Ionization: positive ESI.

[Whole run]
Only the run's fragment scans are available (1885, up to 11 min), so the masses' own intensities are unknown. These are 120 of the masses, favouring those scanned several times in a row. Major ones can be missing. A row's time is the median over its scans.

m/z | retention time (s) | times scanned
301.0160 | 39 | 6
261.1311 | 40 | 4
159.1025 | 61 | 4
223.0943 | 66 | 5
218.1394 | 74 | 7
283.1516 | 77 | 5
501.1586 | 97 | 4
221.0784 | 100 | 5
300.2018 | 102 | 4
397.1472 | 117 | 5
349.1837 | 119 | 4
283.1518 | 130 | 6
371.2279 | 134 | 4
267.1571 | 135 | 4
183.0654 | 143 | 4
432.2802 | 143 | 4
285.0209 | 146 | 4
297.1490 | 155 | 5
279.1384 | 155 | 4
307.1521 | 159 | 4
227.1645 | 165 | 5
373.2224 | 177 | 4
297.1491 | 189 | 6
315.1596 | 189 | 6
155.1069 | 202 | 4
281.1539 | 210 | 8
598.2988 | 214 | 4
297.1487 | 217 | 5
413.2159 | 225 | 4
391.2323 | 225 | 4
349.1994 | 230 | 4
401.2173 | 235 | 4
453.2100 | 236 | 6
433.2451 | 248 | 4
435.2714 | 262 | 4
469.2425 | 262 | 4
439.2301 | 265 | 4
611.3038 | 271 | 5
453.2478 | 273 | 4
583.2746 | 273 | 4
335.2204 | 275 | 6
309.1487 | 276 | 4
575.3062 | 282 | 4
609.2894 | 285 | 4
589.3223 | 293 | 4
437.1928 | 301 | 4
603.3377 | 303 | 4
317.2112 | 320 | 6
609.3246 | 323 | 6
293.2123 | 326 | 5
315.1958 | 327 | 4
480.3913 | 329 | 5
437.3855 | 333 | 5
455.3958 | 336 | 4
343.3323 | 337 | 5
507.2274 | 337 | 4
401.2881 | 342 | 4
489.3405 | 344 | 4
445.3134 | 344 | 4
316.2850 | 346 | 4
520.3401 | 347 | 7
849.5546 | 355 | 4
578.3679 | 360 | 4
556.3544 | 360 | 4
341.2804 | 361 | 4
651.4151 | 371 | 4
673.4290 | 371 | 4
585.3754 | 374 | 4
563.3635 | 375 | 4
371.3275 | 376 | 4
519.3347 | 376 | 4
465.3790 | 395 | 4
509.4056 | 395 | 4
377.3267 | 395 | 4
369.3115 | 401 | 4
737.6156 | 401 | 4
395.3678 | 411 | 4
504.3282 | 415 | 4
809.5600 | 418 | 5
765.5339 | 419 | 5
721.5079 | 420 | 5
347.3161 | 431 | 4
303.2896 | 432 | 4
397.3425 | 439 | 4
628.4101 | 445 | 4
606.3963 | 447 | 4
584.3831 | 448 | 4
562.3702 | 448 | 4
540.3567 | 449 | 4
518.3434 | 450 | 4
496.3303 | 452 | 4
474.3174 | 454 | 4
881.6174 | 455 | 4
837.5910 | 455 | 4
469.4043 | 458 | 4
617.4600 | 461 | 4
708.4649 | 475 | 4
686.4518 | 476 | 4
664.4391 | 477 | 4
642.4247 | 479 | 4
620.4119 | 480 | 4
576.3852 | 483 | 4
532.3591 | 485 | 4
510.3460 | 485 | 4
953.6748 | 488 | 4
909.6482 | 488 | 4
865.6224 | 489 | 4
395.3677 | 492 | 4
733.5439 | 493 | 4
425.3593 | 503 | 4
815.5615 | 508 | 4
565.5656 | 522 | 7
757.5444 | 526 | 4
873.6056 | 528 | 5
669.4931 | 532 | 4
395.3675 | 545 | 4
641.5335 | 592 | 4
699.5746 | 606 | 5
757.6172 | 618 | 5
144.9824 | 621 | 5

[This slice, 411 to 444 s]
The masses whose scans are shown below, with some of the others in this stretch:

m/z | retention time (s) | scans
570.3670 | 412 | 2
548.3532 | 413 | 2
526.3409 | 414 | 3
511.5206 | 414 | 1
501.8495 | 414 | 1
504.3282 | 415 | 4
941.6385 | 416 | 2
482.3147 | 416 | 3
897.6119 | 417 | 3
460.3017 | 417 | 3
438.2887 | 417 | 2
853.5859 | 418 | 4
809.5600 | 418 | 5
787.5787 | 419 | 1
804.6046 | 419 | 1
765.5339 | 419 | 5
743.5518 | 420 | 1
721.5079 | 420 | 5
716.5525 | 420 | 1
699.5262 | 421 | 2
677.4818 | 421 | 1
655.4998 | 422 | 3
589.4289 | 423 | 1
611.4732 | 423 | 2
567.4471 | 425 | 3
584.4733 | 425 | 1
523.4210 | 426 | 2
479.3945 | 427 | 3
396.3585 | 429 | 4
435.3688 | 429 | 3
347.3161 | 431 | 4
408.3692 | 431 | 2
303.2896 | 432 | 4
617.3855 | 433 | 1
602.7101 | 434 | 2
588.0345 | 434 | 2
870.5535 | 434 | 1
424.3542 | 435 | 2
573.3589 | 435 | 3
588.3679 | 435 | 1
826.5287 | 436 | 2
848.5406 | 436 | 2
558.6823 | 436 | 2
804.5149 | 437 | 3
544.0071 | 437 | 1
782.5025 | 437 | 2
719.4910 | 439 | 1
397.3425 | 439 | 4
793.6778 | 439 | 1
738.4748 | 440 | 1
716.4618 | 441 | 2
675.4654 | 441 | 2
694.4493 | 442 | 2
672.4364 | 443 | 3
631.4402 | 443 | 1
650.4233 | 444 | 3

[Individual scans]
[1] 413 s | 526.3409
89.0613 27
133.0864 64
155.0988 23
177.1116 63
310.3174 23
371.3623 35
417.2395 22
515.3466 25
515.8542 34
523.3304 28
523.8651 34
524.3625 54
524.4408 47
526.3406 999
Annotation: Small ions: 133.0864 C6H13O3+. No formula scored well. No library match.

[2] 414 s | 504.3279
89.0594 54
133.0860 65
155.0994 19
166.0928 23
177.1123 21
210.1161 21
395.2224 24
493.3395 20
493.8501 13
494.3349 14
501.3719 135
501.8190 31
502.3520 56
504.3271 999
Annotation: Small ions: 133.0860 C6H13O3+, 89.0594 C4H9O2+. No formula scored well. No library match.

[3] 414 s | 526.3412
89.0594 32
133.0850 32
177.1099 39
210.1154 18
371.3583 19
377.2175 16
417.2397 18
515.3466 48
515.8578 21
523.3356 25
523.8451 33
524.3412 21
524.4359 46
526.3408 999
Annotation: Small ions: 89.0594 C4H9O2+. No formula scored well. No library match.

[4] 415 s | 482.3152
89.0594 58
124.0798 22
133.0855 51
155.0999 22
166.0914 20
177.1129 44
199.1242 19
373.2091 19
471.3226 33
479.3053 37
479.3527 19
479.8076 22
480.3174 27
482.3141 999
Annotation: Small ions: 133.0855 C6H13O3+, 89.0594 C4H9O2+. No formula scored well. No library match.

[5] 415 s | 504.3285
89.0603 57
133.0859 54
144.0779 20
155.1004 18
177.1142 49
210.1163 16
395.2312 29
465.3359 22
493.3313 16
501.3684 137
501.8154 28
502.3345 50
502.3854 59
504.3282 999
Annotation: Small ions: 133.0859 C6H13O3+, 89.0603 C4H9O2+. No formula scored well. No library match.

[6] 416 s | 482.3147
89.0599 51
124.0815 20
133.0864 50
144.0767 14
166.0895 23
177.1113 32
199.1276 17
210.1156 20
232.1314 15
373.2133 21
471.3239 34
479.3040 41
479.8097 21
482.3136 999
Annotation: Small ions: 133.0864 C6H13O3+, 89.0599 C4H9O2+. No formula scored well. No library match.

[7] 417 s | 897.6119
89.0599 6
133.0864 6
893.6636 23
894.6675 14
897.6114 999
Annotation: Best ion formula, uncertain: C44H90NaO16+. This ion alone may not settle the call.

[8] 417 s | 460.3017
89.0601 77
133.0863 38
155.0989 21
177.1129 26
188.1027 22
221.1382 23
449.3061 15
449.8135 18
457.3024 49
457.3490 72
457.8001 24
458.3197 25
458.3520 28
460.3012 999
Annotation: Small ions: 133.0863 C6H13O3+, 89.0601 C4H9O2+. No formula scored well. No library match.

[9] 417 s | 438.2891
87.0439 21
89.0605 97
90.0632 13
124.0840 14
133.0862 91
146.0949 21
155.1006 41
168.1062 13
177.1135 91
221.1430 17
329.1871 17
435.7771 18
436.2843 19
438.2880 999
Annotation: Small ions: 133.0862 C6H13O3+, 87.0439 C4H7O2+. No formula scored well. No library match.

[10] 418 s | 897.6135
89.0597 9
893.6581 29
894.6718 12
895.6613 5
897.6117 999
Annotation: Best ion formula, uncertain: C44H90NaO16+. This ion alone may not settle the call.

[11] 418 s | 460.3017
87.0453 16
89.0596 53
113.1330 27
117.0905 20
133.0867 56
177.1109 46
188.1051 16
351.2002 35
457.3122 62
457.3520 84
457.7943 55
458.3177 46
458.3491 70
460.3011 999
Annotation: Small ions: 113.1330 C8H17+, 89.0596 C4H9O2+. No formula scored well. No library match.

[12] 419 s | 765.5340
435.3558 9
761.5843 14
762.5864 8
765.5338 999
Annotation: Best ion formula, uncertain: C38H78NaO13+. This ion alone may not settle the call.

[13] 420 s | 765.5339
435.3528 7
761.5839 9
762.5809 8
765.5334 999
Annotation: Best ion formula, uncertain: C38H78NaO13+. This ion alone may not settle the call.

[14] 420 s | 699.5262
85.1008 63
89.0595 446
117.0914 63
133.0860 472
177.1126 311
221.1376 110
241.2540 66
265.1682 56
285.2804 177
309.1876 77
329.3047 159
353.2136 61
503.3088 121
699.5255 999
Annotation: C36H75O12+; most likely C36H74O12 as [M+H]+. No structure assigned. A better scan would help confirm this.
Ranked candidates for C36H74O12 [M+H]+: CCCCCCCCCCCCCCOCCOCCOCCOCCOCCOCCOCCOCCOCCOCCOCCO (0.10); CCCCCCCCCCCCOCCCCOCCOCCOCCOCCOCCOCCOCCOCCOCCOCCO (0.03); other (0.87)
Annotated peaks: 85.1008: C6H13+; 89.0595: C4H9O2+; 117.0914: C6H13O2+; 133.0860: C6H13O3+; 177.1126: C8H17O4+; 221.1376: C10H21O5+; 329.3047: C20H41O3+; 699.5255: C36H75O12+ (precursor)

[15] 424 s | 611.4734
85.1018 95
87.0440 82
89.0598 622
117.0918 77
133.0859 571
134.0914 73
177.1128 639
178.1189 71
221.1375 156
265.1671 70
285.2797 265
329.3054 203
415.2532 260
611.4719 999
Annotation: Composition C32H67O10+; not identified further.
Annotated peaks: 85.1018: C6H13+; 87.0440: C4H7O2+; 89.0598: C4H9O2+; 117.0918: C6H13O2+; 133.0859: C6H13O3+; 221.1375: C10H21O5+; 329.3054: C20H41O3+; 415.2532: C18H39O10+; 611.4719: C32H67O10+ (precursor)

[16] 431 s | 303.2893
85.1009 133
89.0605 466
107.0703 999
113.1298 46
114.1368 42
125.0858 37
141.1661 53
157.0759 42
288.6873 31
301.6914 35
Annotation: Best ion formula, uncertain: C18H39O3+. A better scan would help confirm this.
Ranked candidates for C18H38O3 [M+H]+: 2-(2-tetradecoxyethoxy)ethanol, CCCCCCCCCCCCCCOCCOCCO (0.10); 2-methoxy-3-tetradecoxypropan-1-ol, CCCCCCCCCCCCCCOCC(CO)OC (0.06); 2-(2-tetradecan-4-yloxyethoxy)ethanol, CCCCCCCCCCC(CCC)OCCOCCO (0.05); 2-(2-tetradecan-7-yloxyethoxy)ethanol, CCCCCCCC(CCCCCC)OCCOCCO (0.03); 2-[2-(8-ethyldodecan-6-yloxy)ethoxy]ethanol, CCCCCC(CC(CC)CCCC)OCCOCCO (0.03); other (0.73)
Annotated peaks: 85.1009: C6H13+; 107.0703: C4H11O3+

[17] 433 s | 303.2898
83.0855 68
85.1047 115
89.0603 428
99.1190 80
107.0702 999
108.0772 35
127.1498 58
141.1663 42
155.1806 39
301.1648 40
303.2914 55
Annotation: Best ion formula, uncertain: C18H39O3+. A better scan would help confirm this.
Ranked candidates for C18H38O3 [M+H]+: 2-(2-tetradecoxyethoxy)ethanol, CCCCCCCCCCCCCCOCCOCCO (0.10); 2-methoxy-3-tetradecoxypropan-1-ol, CCCCCCCCCCCCCCOCC(CO)OC (0.06); 2-(2-tetradecan-4-yloxyethoxy)ethanol, CCCCCCCCCCC(CCC)OCCOCCO (0.05); 2-(2-tetradecan-7-yloxyethoxy)ethanol, CCCCCCCC(CCCCCC)OCCOCCO (0.03); 2-[2-(8-ethyldodecan-6-yloxy)ethoxy]ethanol, CCCCCC(CC(CC)CCCC)OCCOCCO (0.03); other (0.73)
Annotated peaks: 83.0855: C6H11+; 107.0702: C4H11O3+; 303.2914: C18H39O3+ (precursor)

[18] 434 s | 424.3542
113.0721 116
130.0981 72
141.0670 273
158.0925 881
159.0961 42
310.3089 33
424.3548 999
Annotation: Best ion formula, uncertain: C24H46N3O3+. A better scan would help confirm this.
Annotated peaks: 130.0981: C5H12N3O+; 158.0925: C6H12N3O2+; 424.3548: C24H46N3O3+ (precursor)

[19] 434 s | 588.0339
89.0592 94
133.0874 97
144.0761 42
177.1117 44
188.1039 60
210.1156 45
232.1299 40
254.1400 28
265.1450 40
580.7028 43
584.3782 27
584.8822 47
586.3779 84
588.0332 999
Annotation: Small ions: 144.0761 C5H10N3O2+, 89.0592 C4H9O2+. No formula scored well. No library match.

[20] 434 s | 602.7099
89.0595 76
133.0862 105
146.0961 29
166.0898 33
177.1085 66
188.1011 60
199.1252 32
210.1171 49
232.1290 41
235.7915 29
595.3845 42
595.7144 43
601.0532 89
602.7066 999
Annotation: Small ions: 146.0961 C10H12N+, 133.0862 C6H13O3+, 89.0595 C4H9O2+. No formula scored well. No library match.

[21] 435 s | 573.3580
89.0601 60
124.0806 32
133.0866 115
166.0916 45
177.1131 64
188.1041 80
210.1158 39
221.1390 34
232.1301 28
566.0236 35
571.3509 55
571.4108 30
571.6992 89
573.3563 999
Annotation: Small ions: 89.0601 C4H9O2+. No formula scored well. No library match.

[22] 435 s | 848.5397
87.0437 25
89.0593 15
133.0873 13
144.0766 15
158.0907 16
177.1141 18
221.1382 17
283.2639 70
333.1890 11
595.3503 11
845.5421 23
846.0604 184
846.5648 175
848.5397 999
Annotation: Small ions: 144.0766 C5H10N3O2+, 89.0593 C4H9O2+, 87.0437 C4H7O2+. No formula scored well. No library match.

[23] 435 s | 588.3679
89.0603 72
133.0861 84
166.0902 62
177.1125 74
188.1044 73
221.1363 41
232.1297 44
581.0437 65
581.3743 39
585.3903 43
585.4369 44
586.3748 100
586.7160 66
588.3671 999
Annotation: Small ions: 133.0861 C6H13O3+, 89.0603 C4H9O2+. No formula scored well. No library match.

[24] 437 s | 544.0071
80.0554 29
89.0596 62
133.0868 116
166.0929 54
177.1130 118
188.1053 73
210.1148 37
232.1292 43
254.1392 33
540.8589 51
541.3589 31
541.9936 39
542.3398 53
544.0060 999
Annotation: Small ions: 89.0596 C4H9O2+. No formula scored well. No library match.

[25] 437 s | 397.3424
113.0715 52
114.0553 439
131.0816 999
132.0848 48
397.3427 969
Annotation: C23H45N2O3+; most likely C23H44N2O3 as [M+H]+. No structure assigned.
Ranked candidates for C23H44N2O3 [M+H]+: CCCCCCCCCCCCCCCCCC(=O)NCCN1CCOC1=O (in silico) (0.16); other (0.84)
Annotated peaks: 113.0715: C5H9N2O+; 114.0553: C5H8NO2+; 131.0816: C5H11N2O2+; 397.3427: C23H45N2O3+ (precursor)

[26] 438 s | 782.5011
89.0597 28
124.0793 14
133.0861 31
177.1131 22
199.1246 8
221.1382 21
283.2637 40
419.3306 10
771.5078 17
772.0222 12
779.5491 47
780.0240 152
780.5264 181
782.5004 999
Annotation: Small ions: 133.0861 C6H13O3+, 89.0597 C4H9O2+. No formula scored well. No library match.

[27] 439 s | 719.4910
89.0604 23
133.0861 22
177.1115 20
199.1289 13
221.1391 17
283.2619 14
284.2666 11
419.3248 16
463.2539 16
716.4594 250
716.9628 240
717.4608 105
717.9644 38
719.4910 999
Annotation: Best ion formula, uncertain: C36H72NaO12+.

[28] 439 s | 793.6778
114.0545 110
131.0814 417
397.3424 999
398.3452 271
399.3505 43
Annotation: Comes out with scan 25, and the two masses fit one molecule, C23H44N2O3, as [M+H]+ there and [2M+H]+ here. The ion is then C46H89N4O6+.
Annotated peaks: 114.0545: C5H8NO2+; 131.0814: C5H11N2O2+; 397.3424: C23H45N2O3+

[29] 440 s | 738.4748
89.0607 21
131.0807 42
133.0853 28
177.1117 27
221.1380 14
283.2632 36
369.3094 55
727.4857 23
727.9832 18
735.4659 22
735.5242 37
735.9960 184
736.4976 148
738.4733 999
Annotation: Small ions: 131.0807 C5H11N2O2+. No formula scored well. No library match.

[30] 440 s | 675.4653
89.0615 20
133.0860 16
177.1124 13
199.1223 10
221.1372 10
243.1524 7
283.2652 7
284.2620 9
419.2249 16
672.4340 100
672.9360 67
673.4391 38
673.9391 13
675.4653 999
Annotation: Best ion formula, uncertain: C34H68NaO11+.

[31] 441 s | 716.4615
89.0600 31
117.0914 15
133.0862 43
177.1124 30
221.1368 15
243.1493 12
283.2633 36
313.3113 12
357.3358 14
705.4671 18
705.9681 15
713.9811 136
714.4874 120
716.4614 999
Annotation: Best ion formula, uncertain: C34H70NO12S+. A better scan would help confirm this.

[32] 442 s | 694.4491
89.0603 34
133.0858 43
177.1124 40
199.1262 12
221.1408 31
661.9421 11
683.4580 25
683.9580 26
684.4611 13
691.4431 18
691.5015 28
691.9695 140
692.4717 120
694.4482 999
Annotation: Small ions: 133.0858 C6H13O3+. No formula scored well. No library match.

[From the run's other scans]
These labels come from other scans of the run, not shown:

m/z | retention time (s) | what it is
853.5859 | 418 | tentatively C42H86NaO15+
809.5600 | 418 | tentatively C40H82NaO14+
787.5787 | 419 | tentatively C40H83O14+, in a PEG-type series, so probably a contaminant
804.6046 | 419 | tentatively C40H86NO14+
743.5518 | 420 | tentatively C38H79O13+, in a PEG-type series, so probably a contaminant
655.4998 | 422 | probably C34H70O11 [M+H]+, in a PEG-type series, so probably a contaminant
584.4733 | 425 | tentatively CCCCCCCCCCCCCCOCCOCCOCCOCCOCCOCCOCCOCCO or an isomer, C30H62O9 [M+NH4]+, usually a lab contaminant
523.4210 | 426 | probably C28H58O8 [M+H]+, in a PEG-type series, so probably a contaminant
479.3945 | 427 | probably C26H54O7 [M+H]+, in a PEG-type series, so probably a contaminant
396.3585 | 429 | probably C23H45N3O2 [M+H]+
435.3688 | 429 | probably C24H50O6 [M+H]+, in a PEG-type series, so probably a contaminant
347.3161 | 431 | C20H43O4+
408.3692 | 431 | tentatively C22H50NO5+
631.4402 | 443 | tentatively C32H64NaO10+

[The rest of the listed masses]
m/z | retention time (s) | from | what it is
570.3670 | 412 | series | likely an ethoxylated polymer, in a series 44.026 Da apart in neutral mass
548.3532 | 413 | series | likely an ethoxylated polymer, in a series 44.026 Da apart in neutral mass
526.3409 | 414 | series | likely an ethoxylated polymer, in a series 44.026 Da apart in neutral mass
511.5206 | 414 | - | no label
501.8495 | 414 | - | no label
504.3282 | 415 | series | likely an ethoxylated polymer, in a series 44.026 Da apart in neutral mass
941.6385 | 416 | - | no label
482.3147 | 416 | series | likely an ethoxylated polymer, in a series 44.026 Da apart in neutral mass
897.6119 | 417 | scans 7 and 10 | tentatively C44H90NaO16+
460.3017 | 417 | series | likely an ethoxylated polymer, in a series 44.026 Da apart in neutral mass
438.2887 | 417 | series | likely an ethoxylated polymer, in a series 44.026 Da apart in neutral mass
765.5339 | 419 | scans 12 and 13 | tentatively C38H78NaO13+
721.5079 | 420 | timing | probably [M+Na]+ of the molecule that gives 699.5262 (C36H74O12), in a PEG-type series, so probably a contaminant
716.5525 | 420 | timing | probably [M+NH4]+ of the molecule that gives 699.5262 (C36H74O12), in a PEG-type series, so probably a contaminant
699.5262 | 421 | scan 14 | probably C36H74O12 [M+H]+, in a PEG-type series, so probably a contaminant
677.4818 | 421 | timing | probably [M+Na]+ of the molecule that gives 655.4998 (C34H70O11), in a PEG-type series, so probably a contaminant
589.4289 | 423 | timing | probably [M+Na]+ of the molecule that gives 584.4733 (tentatively CCCCCCCCCCCCCCOCCOCCOCCOCCOCCOCCOCCOCCO or an isomer), usually a lab contaminant
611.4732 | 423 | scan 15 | C32H67O10+, in a PEG-type series, so probably a contaminant
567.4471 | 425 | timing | probably [M+H]+ of the molecule that gives 584.4733 (tentatively CCCCCCCCCCCCCCOCCOCCOCCOCCOCCOCCOCCOCCO or an isomer), usually a lab contaminant
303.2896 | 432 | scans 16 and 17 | tentatively C18H39O3+
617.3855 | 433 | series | likely an ethoxylated polymer, in a series 44.026 Da apart in neutral mass
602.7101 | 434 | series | likely an ethoxylated polymer, in a series 44.026 Da apart in neutral mass
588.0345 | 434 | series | likely an ethoxylated polymer, in a series 44.026 Da apart in neutral mass
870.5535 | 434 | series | likely an ethoxylated polymer, in a series 44.026 Da apart in neutral mass
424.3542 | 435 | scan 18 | tentatively C24H46N3O3+
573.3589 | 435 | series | likely an ethoxylated polymer, in a series 44.026 Da apart in neutral mass
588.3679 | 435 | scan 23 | no label
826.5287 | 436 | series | likely an ethoxylated polymer, in a series 44.026 Da apart in neutral mass
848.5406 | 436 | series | likely an ethoxylated polymer, in a series 44.026 Da apart in neutral mass
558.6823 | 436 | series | likely an ethoxylated polymer, in a series 44.026 Da apart in neutral mass
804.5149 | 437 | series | likely an ethoxylated polymer, in a series 44.026 Da apart in neutral mass
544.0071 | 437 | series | likely an ethoxylated polymer, in a series 44.026 Da apart in neutral mass
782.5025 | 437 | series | likely an ethoxylated polymer, in a series 44.026 Da apart in neutral mass
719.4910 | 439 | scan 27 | tentatively C36H72NaO12+
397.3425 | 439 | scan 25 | probably C23H44N2O3 [M+H]+
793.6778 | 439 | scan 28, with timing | probably [2M+H]+ of the molecule that gives 397.3425 (C23H44N2O3)
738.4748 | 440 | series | likely an ethoxylated polymer, in a series 44.026 Da apart in neutral mass
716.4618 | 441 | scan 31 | tentatively C34H70NO12S+, in a PEG-type series, so probably a contaminant
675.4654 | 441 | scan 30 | tentatively C34H68NaO11+
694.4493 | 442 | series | likely an ethoxylated polymer, in a series 44.026 Da apart in neutral mass
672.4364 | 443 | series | likely an ethoxylated polymer, in a series 44.026 Da apart in neutral mass
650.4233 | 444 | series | likely an ethoxylated polymer, in a series 44.026 Da apart in neutral mass

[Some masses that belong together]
- At 421 s, 3 masses probably come from one molecule, C36H74O12, in a PEG-type series, so probably a contaminant: 699.5262 [M+H]+, 721.5079 [M+Na]+ and 716.5525 [M+NH4]+.
- At 422 s, 2 masses probably come from one molecule, C34H70O11, in a PEG-type series, so probably a contaminant: 655.4998 [M+H]+ and 677.4818 [M+Na]+.
- At 425 s, 3 masses probably come from one molecule, tentatively CCCCCCCCCCCCCCOCCOCCOCCOCCOCCOCCOCCOCCO or an isomer (C30H62O9), usually a lab contaminant: 584.4733 [M+NH4]+, 567.4471 [M+H]+ and 589.4289 [M+Na]+.
- At 439 s, 2 masses probably come from one molecule, C23H44N2O3: 397.3425 [M+H]+ and 793.6778 [2M+H]+.